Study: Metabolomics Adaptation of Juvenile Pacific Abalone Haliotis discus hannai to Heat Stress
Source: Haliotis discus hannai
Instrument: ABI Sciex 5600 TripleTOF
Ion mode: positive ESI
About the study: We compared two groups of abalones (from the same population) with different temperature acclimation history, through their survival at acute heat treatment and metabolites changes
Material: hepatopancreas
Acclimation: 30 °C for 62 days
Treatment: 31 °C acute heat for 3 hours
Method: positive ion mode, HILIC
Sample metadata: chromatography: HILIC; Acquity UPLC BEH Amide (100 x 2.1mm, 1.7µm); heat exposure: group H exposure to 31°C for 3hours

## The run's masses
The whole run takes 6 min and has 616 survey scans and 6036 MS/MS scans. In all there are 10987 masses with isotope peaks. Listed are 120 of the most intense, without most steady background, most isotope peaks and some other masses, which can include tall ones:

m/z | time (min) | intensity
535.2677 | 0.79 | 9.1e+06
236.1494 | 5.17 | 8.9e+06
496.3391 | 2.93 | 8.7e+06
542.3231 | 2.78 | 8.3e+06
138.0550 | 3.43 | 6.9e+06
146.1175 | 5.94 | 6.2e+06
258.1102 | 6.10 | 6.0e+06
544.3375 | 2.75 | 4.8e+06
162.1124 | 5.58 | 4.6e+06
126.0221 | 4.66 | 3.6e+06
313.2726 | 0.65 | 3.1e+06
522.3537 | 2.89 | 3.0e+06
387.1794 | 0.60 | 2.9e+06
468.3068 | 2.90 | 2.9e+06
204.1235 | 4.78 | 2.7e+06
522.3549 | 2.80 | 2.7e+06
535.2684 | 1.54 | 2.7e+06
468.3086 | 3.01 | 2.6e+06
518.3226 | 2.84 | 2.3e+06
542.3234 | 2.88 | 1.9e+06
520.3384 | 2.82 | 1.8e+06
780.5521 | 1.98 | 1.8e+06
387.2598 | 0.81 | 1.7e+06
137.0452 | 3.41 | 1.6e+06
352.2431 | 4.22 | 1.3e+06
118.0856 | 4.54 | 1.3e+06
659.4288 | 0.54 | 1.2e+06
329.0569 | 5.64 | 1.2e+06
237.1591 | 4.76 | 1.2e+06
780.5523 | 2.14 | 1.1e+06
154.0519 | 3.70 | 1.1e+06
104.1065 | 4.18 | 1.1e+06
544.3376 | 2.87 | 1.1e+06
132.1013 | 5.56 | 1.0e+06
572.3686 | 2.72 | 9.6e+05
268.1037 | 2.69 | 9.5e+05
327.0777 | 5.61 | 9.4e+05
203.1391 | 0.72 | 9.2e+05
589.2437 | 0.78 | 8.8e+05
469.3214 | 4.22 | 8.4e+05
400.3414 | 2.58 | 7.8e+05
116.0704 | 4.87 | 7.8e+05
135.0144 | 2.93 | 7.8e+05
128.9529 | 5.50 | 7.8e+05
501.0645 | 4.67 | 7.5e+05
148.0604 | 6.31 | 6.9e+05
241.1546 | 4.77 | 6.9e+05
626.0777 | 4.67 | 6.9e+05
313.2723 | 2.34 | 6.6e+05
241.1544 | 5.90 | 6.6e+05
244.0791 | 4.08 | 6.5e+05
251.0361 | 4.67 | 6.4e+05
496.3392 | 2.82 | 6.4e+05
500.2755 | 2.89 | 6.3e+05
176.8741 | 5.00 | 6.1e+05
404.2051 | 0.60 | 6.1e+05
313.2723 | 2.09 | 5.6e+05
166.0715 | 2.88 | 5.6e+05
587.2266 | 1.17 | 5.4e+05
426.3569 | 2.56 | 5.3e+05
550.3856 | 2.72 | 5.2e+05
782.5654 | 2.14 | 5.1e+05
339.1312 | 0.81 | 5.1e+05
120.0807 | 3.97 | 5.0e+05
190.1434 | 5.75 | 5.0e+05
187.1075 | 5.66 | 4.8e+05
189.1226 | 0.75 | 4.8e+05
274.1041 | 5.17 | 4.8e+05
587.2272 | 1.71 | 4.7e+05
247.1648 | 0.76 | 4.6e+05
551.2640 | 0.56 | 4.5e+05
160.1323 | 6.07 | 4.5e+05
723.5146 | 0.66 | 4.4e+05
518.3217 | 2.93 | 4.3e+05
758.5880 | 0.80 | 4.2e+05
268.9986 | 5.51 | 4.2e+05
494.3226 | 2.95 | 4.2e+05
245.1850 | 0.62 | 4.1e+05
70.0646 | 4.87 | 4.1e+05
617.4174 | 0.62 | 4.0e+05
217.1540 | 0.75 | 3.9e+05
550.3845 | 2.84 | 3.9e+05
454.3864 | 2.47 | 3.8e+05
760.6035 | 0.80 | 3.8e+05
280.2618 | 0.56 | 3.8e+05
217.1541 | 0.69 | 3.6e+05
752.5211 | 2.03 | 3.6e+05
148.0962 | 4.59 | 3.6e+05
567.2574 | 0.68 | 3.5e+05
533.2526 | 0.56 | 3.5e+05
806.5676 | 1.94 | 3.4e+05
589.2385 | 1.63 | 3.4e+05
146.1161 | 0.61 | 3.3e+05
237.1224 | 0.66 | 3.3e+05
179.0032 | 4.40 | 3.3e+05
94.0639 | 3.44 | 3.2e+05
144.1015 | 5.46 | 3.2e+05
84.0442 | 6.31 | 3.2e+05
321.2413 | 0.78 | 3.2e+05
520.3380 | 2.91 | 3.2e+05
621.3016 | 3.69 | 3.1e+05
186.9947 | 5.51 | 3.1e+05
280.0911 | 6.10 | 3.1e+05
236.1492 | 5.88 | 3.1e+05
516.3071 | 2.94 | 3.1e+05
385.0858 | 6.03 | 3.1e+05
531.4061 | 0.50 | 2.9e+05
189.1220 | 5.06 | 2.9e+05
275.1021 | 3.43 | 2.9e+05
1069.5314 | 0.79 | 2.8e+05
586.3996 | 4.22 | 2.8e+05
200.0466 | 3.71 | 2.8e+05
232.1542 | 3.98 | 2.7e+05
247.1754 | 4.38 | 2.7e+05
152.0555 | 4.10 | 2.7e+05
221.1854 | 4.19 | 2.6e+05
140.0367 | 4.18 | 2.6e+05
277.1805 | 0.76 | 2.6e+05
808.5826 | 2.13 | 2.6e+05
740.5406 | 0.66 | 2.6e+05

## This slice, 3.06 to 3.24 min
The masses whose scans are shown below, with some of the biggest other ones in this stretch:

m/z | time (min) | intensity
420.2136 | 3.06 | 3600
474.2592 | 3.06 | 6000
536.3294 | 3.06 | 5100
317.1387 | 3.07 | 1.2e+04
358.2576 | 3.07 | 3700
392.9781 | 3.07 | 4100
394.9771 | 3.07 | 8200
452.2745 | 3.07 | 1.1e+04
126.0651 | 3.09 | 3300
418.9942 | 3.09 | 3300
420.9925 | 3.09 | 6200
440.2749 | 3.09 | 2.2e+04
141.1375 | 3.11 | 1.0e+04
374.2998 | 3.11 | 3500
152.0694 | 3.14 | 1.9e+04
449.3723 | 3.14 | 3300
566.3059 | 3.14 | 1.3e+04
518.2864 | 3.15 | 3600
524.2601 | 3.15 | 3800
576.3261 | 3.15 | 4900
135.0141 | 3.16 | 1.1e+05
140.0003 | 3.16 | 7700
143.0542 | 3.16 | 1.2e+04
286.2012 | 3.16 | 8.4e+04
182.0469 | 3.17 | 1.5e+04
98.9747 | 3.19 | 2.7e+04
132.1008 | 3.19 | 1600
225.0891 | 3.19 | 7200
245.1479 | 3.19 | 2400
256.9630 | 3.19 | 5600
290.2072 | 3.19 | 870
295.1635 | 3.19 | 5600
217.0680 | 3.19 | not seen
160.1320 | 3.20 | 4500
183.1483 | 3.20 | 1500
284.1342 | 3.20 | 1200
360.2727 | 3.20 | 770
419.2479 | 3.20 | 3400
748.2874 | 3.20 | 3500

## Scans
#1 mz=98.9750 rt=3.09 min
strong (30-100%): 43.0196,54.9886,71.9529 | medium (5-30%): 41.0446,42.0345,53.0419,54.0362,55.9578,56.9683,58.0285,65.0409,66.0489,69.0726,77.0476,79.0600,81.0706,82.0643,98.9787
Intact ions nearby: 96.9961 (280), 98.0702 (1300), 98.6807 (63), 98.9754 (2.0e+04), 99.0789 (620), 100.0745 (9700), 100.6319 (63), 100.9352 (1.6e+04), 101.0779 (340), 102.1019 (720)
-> Unknown.

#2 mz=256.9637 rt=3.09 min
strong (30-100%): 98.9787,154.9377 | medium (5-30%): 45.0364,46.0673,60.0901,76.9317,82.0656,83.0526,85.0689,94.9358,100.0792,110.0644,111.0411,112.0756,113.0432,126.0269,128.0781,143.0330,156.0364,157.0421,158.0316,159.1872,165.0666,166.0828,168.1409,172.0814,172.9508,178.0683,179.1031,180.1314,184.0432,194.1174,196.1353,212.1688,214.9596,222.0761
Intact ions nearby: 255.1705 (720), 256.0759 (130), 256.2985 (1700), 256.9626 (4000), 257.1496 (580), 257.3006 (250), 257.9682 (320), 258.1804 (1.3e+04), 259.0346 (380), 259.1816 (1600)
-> Unknown.

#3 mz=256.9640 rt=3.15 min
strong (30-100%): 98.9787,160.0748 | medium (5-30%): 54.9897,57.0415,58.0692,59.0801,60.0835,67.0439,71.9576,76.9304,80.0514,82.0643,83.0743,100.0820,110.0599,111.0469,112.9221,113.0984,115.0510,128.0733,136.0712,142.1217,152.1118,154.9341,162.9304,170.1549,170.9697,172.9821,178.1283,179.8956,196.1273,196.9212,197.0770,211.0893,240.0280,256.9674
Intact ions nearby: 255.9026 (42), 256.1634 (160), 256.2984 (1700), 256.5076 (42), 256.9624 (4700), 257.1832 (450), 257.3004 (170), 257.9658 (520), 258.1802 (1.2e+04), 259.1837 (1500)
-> No confident match or formula.

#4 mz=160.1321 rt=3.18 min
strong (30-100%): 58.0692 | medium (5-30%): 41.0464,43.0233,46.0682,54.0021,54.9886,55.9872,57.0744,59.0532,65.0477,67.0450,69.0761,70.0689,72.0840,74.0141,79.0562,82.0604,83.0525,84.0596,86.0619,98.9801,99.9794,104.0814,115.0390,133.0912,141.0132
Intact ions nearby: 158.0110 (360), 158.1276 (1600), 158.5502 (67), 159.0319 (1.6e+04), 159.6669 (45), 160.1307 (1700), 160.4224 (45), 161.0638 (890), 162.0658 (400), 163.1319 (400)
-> Best ion formula, uncertain: C8H18NO2+. Much of the strong signal is not assigned to this ion.

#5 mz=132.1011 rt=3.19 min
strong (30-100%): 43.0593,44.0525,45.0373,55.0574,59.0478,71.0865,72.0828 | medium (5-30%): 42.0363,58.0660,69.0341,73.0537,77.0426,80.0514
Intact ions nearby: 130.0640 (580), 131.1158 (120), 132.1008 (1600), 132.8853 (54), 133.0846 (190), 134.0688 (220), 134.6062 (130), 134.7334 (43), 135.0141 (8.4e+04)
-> Best ion formula, uncertain: C6H14NO2+. Much of the strong signal is not assigned to this ion.

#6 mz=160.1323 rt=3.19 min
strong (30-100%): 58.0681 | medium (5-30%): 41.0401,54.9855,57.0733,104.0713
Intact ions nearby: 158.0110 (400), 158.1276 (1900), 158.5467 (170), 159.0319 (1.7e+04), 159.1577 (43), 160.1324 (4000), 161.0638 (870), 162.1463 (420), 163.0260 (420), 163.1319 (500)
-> Ion formula C8H18NO2+; adduct and structure open. Much of the strong signal is not assigned to this ion.

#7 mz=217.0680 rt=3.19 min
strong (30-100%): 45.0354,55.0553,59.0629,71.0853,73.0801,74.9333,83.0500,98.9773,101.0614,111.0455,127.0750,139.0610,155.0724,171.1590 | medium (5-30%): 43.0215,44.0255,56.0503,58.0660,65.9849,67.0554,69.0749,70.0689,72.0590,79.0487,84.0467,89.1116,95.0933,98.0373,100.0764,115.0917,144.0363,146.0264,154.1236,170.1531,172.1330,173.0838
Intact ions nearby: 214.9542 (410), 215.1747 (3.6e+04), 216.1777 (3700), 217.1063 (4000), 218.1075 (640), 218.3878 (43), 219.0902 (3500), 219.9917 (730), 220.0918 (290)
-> Fragments with one fitting formula: 67.0554 C5H7+, 55.0553 C4H7+, 45.0354 C2H5O+.

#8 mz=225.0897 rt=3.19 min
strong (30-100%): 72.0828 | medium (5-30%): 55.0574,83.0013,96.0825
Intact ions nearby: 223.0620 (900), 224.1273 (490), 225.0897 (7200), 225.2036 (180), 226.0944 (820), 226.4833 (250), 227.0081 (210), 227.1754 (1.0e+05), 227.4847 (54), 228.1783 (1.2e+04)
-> Fragments with one fitting formula: 96.0825 C6H10N+, 72.0828 C4H10N+. Ranked ion formulas (unconfirmed): C7H17N2O4S+ 0.19.

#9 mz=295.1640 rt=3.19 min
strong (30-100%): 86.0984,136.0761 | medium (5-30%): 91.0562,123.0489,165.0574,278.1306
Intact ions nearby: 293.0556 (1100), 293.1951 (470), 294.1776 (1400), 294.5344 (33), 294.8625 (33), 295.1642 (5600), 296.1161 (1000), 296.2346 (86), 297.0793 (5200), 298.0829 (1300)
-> Tentatively Ile-Tyr, CCC(C)C(N)C(=O)NC(Cc1ccc(O)cc1)C(=O)O or a related isomer (C15H22N2O4, [M+H]+). Likely class: Carboxylic acids and derivatives.
Peak formulas, by exact mass: 86.0984 = C5H12N+ | 91.0562 = C7H7+ | 136.0761 = C8H10NO+ | 165.0574 = C9H9O3+

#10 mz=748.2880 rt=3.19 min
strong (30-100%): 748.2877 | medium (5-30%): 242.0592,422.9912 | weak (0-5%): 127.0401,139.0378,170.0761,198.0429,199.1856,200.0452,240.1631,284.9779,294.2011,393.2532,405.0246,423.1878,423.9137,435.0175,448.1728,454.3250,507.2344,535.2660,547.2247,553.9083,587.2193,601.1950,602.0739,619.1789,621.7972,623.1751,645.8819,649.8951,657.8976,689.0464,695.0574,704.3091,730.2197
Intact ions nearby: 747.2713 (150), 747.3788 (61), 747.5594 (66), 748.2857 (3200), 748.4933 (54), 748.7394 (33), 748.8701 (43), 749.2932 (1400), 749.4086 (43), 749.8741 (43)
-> Mass differences fit CO2 to 704.3091.

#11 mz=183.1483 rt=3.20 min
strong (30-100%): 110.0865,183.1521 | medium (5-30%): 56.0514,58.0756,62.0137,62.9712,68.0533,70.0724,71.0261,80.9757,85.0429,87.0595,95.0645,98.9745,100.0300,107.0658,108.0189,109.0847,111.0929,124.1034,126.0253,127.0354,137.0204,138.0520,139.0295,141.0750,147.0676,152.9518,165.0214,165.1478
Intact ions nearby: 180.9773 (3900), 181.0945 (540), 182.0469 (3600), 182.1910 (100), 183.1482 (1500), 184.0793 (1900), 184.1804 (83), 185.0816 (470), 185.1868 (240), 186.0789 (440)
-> Fragments with one fitting formula: 111.0929 C6H11N2+.

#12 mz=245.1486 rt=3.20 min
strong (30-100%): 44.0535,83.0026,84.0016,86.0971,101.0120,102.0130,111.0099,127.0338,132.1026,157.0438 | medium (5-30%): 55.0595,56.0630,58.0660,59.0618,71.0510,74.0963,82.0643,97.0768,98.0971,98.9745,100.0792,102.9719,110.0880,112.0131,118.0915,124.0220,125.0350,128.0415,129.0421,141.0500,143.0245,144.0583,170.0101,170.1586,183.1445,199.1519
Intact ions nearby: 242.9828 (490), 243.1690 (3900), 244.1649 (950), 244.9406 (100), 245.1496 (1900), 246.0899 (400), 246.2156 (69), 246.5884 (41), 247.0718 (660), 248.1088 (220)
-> Best ion formula, uncertain: C11H21N2O4+. The call may need more than this one scan. Much of the strong signal is not assigned to this ion.

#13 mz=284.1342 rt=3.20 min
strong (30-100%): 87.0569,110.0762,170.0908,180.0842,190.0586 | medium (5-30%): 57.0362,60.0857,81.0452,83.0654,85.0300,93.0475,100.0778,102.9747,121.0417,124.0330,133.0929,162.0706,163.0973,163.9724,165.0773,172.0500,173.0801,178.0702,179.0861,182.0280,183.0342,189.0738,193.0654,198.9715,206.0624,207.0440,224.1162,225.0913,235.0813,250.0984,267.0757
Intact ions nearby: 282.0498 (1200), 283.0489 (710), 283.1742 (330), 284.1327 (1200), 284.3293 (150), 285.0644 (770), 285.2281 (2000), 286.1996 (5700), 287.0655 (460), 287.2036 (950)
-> Mass differences fit C2H4O2 to 224.1162. Fragments with one fitting formula: 100.0778 C5H10NO+, 87.0569 C3H7N2O+, 85.0300 C4H5O2+.

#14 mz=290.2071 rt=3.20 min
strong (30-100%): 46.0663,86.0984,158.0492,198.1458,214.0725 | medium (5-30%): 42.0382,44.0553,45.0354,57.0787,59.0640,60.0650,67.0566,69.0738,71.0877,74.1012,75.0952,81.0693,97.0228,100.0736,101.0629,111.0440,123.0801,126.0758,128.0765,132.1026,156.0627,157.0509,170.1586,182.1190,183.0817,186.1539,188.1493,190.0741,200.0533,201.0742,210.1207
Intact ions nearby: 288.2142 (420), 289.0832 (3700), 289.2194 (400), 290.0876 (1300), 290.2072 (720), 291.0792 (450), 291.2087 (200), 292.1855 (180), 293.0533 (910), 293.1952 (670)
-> Fragments with one fitting formula: 86.0984 C5H12N+, 46.0663 C2H8N+, 45.0354 C2H5O+. Possible markers: 86.0984 (leucine or isoleucine immonium). The spectrum may be mixed.

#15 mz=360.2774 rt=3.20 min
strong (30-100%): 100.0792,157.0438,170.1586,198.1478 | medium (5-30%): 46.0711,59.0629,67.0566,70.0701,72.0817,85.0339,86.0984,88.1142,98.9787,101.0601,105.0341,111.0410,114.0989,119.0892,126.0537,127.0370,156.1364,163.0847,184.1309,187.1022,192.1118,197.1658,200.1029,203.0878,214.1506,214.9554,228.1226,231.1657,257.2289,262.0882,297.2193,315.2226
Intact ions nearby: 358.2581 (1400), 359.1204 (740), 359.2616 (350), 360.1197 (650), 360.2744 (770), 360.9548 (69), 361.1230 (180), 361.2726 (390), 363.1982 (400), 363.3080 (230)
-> Mass differences fit C2H7N to 315.2226. Fragments with one fitting formula: 88.1142 C5H14N+, 86.0984 C5H12N+, 72.0817 C4H10N+.

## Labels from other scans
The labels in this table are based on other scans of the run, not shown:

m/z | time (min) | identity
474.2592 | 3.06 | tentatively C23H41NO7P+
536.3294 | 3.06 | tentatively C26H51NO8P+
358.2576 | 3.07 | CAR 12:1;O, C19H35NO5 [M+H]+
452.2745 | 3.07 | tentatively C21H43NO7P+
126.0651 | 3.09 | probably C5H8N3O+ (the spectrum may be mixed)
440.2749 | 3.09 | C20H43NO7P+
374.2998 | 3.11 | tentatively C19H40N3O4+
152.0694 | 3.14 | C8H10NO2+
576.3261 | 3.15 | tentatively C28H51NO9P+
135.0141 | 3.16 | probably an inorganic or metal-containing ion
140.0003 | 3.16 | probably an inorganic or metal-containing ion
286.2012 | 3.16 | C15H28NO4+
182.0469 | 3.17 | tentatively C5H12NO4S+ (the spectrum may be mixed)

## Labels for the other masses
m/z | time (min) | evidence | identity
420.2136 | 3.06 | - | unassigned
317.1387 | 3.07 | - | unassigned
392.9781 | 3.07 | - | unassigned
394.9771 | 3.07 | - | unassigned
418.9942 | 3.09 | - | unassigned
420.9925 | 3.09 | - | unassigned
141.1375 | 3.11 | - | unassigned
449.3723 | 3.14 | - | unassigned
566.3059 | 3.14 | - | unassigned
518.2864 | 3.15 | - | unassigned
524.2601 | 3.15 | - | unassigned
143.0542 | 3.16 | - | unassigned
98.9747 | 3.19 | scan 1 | unassigned
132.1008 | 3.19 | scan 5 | tentatively C6H14NO2+ (the spectrum may be mixed)
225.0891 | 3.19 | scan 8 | unassigned
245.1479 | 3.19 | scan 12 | tentatively C11H21N2O4+ (the spectrum may be mixed)
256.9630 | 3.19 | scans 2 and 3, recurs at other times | unassigned (perhaps background, or a peak's tail)
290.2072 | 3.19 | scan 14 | unassigned
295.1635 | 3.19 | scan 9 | tentatively Ile-Tyr or an isomer, C15H22N2O4 [M+H]+
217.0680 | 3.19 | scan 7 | unassigned
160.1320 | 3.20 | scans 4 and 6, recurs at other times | tentatively C8H18NO2+ (the spectrum may be mixed) (perhaps background, or a peak's tail)
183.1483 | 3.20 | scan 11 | unassigned
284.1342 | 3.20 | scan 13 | unassigned
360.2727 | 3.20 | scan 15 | unassigned
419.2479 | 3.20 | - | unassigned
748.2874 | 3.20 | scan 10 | unassigned